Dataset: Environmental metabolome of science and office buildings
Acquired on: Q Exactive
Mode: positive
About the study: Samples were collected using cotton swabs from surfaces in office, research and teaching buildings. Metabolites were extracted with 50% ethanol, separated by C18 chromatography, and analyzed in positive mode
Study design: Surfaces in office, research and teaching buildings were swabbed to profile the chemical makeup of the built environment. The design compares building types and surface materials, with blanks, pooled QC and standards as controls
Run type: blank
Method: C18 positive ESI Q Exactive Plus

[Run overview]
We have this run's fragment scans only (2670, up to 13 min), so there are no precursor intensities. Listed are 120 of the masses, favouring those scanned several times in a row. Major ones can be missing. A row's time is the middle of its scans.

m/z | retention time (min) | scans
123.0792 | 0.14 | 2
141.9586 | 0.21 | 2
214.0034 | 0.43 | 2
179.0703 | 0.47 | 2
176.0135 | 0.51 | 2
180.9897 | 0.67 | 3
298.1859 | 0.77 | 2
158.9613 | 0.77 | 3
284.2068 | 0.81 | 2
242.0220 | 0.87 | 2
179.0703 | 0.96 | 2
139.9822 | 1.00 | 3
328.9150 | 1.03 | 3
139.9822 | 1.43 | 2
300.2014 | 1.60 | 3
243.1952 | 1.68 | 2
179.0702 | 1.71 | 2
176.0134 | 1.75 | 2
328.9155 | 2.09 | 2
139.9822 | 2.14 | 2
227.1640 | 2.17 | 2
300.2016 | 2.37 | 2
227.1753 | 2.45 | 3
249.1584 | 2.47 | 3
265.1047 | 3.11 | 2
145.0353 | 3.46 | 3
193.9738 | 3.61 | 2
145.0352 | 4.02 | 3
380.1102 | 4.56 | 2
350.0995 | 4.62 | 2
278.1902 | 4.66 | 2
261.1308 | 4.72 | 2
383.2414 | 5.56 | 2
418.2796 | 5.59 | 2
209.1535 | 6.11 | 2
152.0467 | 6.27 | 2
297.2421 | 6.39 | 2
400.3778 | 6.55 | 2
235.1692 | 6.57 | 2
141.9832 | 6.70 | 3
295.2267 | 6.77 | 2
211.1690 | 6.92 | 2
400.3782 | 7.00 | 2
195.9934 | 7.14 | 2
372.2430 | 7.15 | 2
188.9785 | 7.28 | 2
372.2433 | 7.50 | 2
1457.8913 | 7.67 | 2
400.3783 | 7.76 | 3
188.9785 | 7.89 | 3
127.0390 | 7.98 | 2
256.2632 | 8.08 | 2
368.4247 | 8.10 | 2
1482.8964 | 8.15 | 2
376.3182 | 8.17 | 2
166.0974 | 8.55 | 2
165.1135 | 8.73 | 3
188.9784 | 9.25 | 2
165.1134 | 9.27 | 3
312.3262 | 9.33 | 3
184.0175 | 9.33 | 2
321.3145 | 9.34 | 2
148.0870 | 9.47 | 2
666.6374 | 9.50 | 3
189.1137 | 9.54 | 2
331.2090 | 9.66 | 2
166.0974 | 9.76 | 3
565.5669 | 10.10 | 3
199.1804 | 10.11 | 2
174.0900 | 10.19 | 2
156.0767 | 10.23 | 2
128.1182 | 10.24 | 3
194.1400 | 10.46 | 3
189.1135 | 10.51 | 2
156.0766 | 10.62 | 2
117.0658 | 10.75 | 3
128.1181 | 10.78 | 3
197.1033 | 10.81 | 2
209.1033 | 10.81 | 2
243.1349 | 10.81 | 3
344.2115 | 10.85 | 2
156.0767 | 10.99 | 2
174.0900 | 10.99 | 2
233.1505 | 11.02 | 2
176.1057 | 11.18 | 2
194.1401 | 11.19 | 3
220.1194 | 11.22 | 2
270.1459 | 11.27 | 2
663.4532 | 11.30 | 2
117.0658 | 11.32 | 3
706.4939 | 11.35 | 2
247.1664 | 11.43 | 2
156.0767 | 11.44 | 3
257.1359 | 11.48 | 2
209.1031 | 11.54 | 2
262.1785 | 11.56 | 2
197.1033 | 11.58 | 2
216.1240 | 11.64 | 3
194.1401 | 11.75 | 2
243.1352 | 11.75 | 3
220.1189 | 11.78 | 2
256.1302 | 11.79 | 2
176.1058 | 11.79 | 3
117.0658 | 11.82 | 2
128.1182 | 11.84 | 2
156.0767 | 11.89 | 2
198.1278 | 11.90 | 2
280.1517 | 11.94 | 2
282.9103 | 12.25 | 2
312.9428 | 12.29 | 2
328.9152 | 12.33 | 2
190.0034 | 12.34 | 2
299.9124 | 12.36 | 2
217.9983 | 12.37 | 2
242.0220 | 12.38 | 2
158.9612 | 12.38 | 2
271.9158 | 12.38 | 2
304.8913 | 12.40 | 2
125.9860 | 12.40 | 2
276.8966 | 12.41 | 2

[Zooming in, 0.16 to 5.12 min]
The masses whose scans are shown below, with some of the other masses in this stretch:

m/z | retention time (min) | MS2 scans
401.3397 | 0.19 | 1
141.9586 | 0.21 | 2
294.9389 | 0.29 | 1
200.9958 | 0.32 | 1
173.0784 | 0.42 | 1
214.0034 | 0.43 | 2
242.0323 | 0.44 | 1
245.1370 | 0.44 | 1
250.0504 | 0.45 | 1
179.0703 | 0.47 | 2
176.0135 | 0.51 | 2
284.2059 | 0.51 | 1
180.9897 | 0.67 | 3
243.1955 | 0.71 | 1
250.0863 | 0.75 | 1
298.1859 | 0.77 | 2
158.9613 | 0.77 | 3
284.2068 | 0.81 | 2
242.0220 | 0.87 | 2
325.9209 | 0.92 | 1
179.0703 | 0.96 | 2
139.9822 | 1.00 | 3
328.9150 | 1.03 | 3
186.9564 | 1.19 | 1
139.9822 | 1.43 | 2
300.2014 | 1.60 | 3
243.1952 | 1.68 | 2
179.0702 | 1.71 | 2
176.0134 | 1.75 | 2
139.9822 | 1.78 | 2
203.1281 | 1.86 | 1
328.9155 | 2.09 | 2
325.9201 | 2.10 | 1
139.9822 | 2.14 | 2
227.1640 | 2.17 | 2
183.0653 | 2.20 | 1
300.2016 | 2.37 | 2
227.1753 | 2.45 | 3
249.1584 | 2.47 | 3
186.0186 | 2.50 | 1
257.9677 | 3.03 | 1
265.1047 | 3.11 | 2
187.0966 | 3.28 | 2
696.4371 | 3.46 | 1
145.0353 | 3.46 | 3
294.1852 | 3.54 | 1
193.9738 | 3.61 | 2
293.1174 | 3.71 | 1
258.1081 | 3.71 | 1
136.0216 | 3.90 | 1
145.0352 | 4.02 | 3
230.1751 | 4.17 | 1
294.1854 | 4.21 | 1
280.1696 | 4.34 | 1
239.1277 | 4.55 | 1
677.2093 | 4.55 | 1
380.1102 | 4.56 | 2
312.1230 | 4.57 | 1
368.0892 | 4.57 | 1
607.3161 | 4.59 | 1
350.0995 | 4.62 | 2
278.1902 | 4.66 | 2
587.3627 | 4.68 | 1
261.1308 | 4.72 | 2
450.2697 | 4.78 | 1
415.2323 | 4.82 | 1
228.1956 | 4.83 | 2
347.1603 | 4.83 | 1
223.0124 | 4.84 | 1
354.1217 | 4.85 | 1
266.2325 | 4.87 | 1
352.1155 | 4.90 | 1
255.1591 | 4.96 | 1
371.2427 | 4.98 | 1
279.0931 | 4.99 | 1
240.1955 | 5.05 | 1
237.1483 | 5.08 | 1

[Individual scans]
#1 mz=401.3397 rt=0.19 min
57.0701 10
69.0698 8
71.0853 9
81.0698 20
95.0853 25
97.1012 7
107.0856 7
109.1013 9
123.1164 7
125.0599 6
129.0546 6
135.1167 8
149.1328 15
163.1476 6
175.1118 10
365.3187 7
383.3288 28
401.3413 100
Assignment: Composition C27H45O2+; not identified further.
Peaks: m/z 401.3413 C27H45O2+ (precursor) | m/z 175.1118 C12H15O+ | m/z 163.1476 C12H19+ | m/z 149.1328 C11H17+ | m/z 135.1167 C10H15+ | m/z 125.0599 C7H9O2+ | m/z 123.1164 C9H15+ | m/z 109.1013 C8H13+ | m/z 107.0856 C8H11+ | m/z 97.1012 C7H13+ | m/z 95.0853 C7H11+ | m/z 81.0698 C6H9+ | m/z 71.0853 C5H11+ | m/z 69.0698 C5H9+ | m/z 57.0701 C4H9+

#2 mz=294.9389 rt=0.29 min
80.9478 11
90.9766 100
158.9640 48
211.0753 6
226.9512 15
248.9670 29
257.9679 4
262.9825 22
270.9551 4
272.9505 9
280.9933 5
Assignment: Likely salt cluster ion.

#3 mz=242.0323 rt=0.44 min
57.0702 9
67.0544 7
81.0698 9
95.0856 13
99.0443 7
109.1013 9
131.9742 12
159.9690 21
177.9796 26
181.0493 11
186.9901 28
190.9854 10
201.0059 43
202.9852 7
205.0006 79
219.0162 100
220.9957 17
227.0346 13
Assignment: Fragments with one fitting formula: 99.0443 C5H7O2+, 81.0698 C6H9+, 67.0544 C5H7+, 57.0702 C4H9+.

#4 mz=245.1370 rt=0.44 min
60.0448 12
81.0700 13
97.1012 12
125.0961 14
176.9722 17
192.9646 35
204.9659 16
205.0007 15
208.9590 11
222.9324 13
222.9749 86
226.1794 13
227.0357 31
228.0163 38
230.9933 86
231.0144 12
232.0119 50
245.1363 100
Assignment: Fragments with one fitting formula: 125.0961 C8H13O+, 97.1012 C7H13+, 81.0700 C6H9+, 60.0448 C2H6NO+.

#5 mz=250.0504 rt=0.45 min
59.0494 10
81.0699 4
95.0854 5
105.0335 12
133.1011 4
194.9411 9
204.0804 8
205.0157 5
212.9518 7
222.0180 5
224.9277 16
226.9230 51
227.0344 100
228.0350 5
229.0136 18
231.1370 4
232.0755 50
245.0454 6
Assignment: Likely metal adduct ion.

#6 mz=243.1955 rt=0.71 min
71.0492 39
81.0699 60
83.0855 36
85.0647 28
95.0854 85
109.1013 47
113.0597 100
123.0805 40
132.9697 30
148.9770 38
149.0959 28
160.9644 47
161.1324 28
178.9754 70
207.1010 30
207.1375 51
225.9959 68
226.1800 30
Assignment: Likely formula C14H26O3 ([M+H]+, ion C14H27O3+).
Peaks: m/z 161.1324 C12H17+ | m/z 123.0805 C8H11O+ | m/z 113.0597 C6H9O2+ | m/z 109.1013 C8H13+ | m/z 95.0854 C7H11+ | m/z 85.0647 C5H9O+ | m/z 83.0855 C6H11+ | m/z 81.0699 C6H9+ | m/z 71.0492 C4H7O+

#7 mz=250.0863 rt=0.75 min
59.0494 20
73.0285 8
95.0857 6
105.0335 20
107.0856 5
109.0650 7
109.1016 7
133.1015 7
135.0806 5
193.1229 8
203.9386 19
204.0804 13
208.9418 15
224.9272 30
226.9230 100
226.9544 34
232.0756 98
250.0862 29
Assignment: Likely formula C16H11NO2 ([M+H]+, ion C16H12NO2+).

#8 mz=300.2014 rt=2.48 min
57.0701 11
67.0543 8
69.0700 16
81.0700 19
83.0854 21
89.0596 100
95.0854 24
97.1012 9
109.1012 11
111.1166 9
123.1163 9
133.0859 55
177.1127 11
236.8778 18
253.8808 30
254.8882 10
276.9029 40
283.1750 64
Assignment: Likely Hexaethylene glycol, OCCOCCOCCOCCOCCOCCO or a close isomer (C12H26O7, [M+NH4]+).
Peaks: m/z 283.1750 C12H27O7+ | m/z 133.0859 C6H13O3+ | m/z 123.1163 C9H15+ | m/z 111.1166 C8H15+ | m/z 109.1012 C8H13+ | m/z 97.1012 C7H13+ | m/z 95.0854 C7H11+ | m/z 89.0596 C4H9O2+ | m/z 83.0854 C6H11+ | m/z 81.0700 C6H9+ | m/z 69.0700 C5H9+ | m/z 67.0543 C5H7+ | m/z 57.0701 C4H9+
Chance of each structure for C12H26O7 [M+NH4]+: 0.44 Hexaethylene glycol, OCCOCCOCCOCCOCCOCCO | 0.56 not listed

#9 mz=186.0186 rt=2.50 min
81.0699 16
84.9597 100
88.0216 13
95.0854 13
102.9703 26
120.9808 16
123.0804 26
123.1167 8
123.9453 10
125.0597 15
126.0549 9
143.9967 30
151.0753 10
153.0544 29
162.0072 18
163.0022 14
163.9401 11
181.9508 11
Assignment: Unassigned.

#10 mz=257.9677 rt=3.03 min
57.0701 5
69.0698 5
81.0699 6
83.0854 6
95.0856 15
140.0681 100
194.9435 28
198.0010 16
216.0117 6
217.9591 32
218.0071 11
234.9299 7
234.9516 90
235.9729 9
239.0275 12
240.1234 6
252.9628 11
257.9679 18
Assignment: Likely inorganic or metal-containing ion. This scan alone may not settle the call.

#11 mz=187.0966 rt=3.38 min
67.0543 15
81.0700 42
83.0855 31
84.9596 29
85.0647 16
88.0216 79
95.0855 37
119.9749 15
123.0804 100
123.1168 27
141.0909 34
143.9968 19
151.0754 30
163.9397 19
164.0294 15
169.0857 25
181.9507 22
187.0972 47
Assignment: Likely formula C9H14O4 ([M+H]+, ion C9H15O4+).
Peaks: m/z 187.0972 C9H15O4+ (precursor) | m/z 169.0857 C9H13O3+ | m/z 151.0754 C9H11O2+ | m/z 141.0909 C8H13O2+ | m/z 123.0804 C8H11O+ | m/z 95.0855 C7H11+ | m/z 85.0647 C5H9O+ | m/z 83.0855 C6H11+ | m/z 81.0700 C6H9+ | m/z 67.0543 C5H7+

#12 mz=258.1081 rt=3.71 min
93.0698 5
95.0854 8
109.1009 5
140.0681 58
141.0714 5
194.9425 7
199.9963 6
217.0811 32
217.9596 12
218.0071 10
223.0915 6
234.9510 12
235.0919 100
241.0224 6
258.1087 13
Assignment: Fragments with one fitting formula: 109.1009 C8H13+, 95.0854 C7H11+, 93.0698 C7H9+.

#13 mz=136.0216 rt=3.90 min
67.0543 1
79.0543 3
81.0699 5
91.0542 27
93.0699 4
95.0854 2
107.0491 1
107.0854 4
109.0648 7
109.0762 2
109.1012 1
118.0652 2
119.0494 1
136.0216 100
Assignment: Best ion formula, uncertain: C7H6NS+. The call may need more than this one scan.

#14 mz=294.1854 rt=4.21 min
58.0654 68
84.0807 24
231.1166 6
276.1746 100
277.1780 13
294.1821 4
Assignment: [M+H]+ of C20H23NO; best candidate, uncertain: E-10-Hydroxyamitriptyline, CN(C)CCC=C1c2ccccc2CC(O)c2ccccc21.
Peaks: m/z 294.1821 C20H24NO+ (precursor) | m/z 276.1746 C20H22N+ | m/z 231.1166 C18H15+ | m/z 84.0807 C5H10N+ | m/z 58.0654 C3H8N+
Chance of each structure for C20H23NO [M+H]+: 0.70 E-10-Hydroxyamitriptyline, CN(C)CCC=C1c2ccccc2CC(O)c2ccccc21 | 0.07 CN(C)CCCC1(O)c2ccccc2C=Cc2ccccc21 | 0.23 not listed

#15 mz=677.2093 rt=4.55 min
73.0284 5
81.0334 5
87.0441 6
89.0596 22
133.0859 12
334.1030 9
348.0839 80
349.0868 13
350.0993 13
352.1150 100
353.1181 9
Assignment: Fragments with one fitting formula: 133.0859 C6H13O3+, 89.0596 C4H9O2+, 87.0441 C4H7O2+, 81.0334 C5H5O+, 73.0284 C3H5O2+.

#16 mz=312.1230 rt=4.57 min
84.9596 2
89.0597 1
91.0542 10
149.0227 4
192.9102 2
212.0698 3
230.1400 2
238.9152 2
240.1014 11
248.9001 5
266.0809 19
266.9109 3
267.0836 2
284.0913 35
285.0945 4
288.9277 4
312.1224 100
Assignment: Likely formula C18H17NO4 ([M+H]+, ion C18H18NO4+).
Peaks: m/z 312.1224 C18H18NO4+ (precursor) | m/z 284.0913 C16H14NO4+ | m/z 266.0809 C16H12NO3+ | m/z 240.1014 C15H14NO2+ | m/z 212.0698 C13H10NO2+ | m/z 149.0227 C8H5O3+ | m/z 91.0542 C7H7+

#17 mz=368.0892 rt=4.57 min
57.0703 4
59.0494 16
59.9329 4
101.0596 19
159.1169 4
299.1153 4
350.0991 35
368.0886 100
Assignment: Best ion formula, uncertain: C18H19KNO5+. This ion alone may not settle the call.
Peaks: m/z 368.0886 C18H19KNO5+ (precursor) | m/z 299.1153 C17H17NO4+• | m/z 159.1169 C12H15+ | m/z 101.0596 C5H9O2+ | m/z 59.0494 C3H7O+ | m/z 57.0703 C4H9+

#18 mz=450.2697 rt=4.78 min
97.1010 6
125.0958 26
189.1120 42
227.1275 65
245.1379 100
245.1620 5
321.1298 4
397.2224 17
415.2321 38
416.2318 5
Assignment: Best ion formula, uncertain: C21H40NO9+.
Peaks: m/z 415.2321 C21H35O8+ | m/z 397.2224 C21H33O7+ | m/z 245.1379 C12H21O5+ | m/z 227.1275 C12H19O4+ | m/z 189.1120 C9H17O4+ | m/z 125.0958 C8H13O+ | m/z 97.1010 C7H13+

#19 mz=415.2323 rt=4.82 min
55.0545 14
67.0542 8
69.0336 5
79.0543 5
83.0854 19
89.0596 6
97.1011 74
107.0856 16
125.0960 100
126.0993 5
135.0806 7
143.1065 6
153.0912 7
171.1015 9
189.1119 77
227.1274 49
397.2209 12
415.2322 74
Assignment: Composition C21H35O8+; not identified further.
Peaks: m/z 415.2322 C21H35O8+ (precursor) | m/z 397.2209 C21H33O7+ | m/z 227.1274 C12H19O4+ | m/z 189.1119 C9H17O4+ | m/z 171.1015 C9H15O3+ | m/z 153.0912 C9H13O2+ | m/z 143.1065 C8H15O2+ | m/z 135.0806 C9H11O+ | m/z 125.0960 C8H13O+ | m/z 107.0856 C8H11+ | m/z 97.1011 C7H13+ | m/z 89.0596 C4H9O2+ | m/z 83.0854 C6H11+ | m/z 79.0543 C6H7+ | m/z 69.0336 C4H5O+ | m/z 67.0542 C5H7+ | m/z 55.0545 C4H7+

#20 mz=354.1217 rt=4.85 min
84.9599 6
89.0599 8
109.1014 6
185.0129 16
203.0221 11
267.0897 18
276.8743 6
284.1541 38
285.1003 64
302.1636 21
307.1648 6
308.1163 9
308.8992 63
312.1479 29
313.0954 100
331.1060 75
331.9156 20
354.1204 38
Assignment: Fragments with one fitting formula: 109.1014 C8H13+, 89.0599 C4H9O2+.

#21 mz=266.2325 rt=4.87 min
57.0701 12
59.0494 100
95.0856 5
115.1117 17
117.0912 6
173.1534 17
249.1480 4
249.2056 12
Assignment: Likely formula C13H28O4 ([M+NH4]+, ion C13H32NO4+).
Peaks: m/z 249.2056 C13H29O4+ | m/z 173.1534 C10H21O2+ | m/z 117.0912 C6H13O2+ | m/z 115.1117 C7H15O+ | m/z 95.0856 C7H11+ | m/z 59.0494 C3H7O+ | m/z 57.0701 C4H9+
Chance of each structure for C13H28O4 [M+NH4]+: 0.22 3-[3-(3-butoxypropoxy)propoxy]propan-1-ol, CCCCOCCCOCCCOCCCO | 0.03 Tri(propylene glycol) butyl ether, CCCCOCC(C)OCC(C)OCC(C)O | 0.03 CCCCOCCCOCCCOCCOC (in silico) | 0.72 not listed

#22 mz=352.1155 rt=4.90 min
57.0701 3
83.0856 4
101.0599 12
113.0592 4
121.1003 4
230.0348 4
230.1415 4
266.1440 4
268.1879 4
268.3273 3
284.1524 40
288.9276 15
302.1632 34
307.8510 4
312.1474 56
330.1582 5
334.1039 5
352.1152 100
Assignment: Fragments with one fitting formula: 113.0592 C6H9O2+, 101.0599 C5H9O2+, 83.0856 C6H11+, 57.0701 C4H9+.

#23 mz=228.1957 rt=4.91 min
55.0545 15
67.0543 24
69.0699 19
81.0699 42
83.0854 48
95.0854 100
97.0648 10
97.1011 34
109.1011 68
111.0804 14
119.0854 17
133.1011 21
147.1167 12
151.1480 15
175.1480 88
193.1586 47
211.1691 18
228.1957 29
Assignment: Composition C13H26NO2+; not identified further. Class: Fatty Acyls.
Peaks: m/z 228.1957 C13H26NO2+ (precursor) | m/z 211.1691 C13H23O2+ | m/z 193.1586 C13H21O+ | m/z 175.1480 C13H19+ | m/z 151.1480 C11H19+ | m/z 147.1167 C11H15+ | m/z 133.1011 C10H13+ | m/z 119.0854 C9H11+ | m/z 111.0804 C7H11O+ | m/z 109.1011 C8H13+ | m/z 97.1011 C7H13+ | m/z 97.0648 C6H9O+ | m/z 95.0854 C7H11+ | m/z 83.0854 C6H11+ | m/z 81.0699 C6H9+ | m/z 69.0699 C5H9+ | m/z 67.0543 C5H7+ | m/z 55.0545 C4H7+

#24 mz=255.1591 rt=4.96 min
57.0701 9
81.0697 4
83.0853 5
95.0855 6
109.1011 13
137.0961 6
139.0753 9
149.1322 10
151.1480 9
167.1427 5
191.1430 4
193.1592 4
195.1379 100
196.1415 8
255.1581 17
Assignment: Composition C14H23O4+; not identified further.
Peaks: m/z 255.1581 C14H23O4+ (precursor) | m/z 195.1379 C12H19O2+ | m/z 193.1592 C13H21O+ | m/z 191.1430 C13H19O+ | m/z 167.1427 C11H19O+ | m/z 151.1480 C11H19+ | m/z 149.1322 C11H17+ | m/z 139.0753 C8H11O2+ | m/z 137.0961 C9H13O+ | m/z 109.1011 C8H13+ | m/z 95.0855 C7H11+ | m/z 83.0853 C6H11+ | m/z 81.0697 C6H9+ | m/z 57.0701 C4H9+

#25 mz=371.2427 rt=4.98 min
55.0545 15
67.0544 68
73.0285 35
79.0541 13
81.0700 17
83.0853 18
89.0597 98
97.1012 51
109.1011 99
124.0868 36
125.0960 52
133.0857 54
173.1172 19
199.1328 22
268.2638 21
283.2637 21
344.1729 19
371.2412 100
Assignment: Best ion formula, uncertain: C20H35O6+.
Peaks: m/z 371.2412 C20H35O6+ (precursor) | m/z 283.2637 C18H35O2+ | m/z 199.1328 C11H19O3+ | m/z 173.1172 C9H17O3+ | m/z 133.0857 C6H13O3+ | m/z 125.0960 C8H13O+ | m/z 109.1011 C8H13+ | m/z 97.1012 C7H13+ | m/z 89.0597 C4H9O2+ | m/z 83.0853 C6H11+ | m/z 81.0700 C6H9+ | m/z 79.0541 C6H7+ | m/z 73.0285 C3H5O2+ | m/z 67.0544 C5H7+ | m/z 55.0545 C4H7+

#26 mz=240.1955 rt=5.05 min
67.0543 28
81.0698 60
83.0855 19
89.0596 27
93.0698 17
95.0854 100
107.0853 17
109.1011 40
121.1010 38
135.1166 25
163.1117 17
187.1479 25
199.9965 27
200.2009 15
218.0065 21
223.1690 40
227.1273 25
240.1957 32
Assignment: Composition C14H26NO2+; not identified further.
Peaks: m/z 240.1957 C14H26NO2+ (precursor) | m/z 223.1690 C14H23O2+ | m/z 187.1479 C14H19+ | m/z 163.1117 C11H15O+ | m/z 135.1166 C10H15+ | m/z 121.1010 C9H13+ | m/z 109.1011 C8H13+ | m/z 107.0853 C8H11+ | m/z 95.0854 C7H11+ | m/z 93.0698 C7H9+ | m/z 83.0855 C6H11+ | m/z 81.0698 C6H9+ | m/z 67.0543 C5H7+

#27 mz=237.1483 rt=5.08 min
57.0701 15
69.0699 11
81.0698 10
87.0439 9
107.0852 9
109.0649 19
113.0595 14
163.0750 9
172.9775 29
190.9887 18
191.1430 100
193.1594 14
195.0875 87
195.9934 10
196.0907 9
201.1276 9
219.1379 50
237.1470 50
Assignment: Composition C14H21O3+; not identified further.
Peaks: m/z 237.1470 C14H21O3+ (precursor) | m/z 219.1379 C14H19O2+ | m/z 201.1276 C14H17O+ | m/z 193.1594 C13H21O+ | m/z 191.1430 C13H19O+ | m/z 163.0750 C10H11O2+ | m/z 113.0595 C6H9O2+ | m/z 109.0649 C7H9O+ | m/z 107.0852 C8H11+ | m/z 87.0439 C4H7O2+ | m/z 81.0698 C6H9+ | m/z 69.0699 C5H9+ | m/z 57.0701 C4H9+

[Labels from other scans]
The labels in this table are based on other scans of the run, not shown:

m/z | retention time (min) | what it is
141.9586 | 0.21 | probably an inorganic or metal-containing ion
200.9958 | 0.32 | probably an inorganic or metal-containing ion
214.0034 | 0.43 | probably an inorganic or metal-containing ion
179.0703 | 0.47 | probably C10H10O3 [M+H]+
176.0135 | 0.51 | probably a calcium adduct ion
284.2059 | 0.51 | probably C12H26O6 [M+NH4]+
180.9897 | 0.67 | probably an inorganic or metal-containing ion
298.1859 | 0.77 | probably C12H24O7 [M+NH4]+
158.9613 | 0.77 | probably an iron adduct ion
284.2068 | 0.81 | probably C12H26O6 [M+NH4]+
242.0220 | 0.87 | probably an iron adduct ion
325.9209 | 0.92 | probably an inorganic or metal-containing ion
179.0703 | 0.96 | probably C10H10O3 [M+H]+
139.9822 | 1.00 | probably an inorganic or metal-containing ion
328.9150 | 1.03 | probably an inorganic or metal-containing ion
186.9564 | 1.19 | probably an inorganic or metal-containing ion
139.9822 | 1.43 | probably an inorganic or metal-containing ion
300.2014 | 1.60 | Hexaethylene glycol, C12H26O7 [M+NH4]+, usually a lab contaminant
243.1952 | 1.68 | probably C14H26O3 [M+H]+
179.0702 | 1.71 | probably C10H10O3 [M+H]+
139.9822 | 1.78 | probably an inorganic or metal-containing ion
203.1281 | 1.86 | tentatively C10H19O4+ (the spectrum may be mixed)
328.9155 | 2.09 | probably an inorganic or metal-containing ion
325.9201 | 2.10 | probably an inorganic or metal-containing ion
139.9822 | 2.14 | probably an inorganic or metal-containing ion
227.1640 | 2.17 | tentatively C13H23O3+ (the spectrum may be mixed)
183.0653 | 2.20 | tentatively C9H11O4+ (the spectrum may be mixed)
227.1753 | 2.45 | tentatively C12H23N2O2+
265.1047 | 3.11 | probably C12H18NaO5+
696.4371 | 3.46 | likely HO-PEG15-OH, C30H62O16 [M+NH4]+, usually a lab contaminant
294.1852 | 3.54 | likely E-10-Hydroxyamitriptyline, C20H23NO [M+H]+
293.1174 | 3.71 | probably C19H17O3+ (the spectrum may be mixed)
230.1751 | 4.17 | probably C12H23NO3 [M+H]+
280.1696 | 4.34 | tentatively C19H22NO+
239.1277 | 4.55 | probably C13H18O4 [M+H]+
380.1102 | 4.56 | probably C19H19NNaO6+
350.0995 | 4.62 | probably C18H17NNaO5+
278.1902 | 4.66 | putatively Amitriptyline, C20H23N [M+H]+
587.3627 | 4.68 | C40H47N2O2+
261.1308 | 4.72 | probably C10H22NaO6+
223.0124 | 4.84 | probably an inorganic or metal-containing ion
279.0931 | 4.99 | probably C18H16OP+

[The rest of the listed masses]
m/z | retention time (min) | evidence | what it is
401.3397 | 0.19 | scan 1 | C27H45O2+
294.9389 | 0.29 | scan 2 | probably a salt cluster ion
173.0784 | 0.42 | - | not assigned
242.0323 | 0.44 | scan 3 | not assigned
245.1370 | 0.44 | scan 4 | not assigned
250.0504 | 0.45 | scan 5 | probably a metal adduct ion
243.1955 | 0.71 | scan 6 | probably C14H26O3 [M+H]+
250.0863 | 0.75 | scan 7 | probably C16H11NO2 [M+H]+
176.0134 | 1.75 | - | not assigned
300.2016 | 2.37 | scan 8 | likely Hexaethylene glycol or an isomer, C12H26O7 [M+NH4]+, usually a lab contaminant
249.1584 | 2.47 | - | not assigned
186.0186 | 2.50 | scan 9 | not assigned
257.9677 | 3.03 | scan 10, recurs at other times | probably an inorganic or metal-containing ion (perhaps background, or a peak's tail)
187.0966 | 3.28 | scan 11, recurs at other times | probably C9H14O4 [M+H]+ (perhaps background, or a peak's tail)
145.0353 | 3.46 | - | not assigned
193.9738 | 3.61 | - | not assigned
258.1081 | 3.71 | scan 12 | not assigned
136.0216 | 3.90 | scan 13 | tentatively C7H6NS+
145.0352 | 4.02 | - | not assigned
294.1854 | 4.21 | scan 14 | tentatively E-10-Hydroxyamitriptyline, C20H23NO [M+H]+
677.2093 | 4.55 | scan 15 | not assigned
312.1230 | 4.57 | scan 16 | probably C18H17NO4 [M+H]+
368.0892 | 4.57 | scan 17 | tentatively C18H19KNO5+
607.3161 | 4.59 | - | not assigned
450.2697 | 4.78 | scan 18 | tentatively C21H40NO9+
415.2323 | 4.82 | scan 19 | C21H35O8+
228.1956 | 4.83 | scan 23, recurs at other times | C13H26NO2+ (perhaps background, or a peak's tail)
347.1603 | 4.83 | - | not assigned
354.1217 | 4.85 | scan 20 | not assigned
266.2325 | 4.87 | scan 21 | probably C13H28O4 [M+NH4]+
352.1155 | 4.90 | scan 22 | not assigned
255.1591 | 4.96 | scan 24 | C14H23O4+
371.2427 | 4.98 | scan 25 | tentatively C20H35O6+
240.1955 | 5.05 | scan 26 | C14H26NO2+
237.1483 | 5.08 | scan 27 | C14H21O3+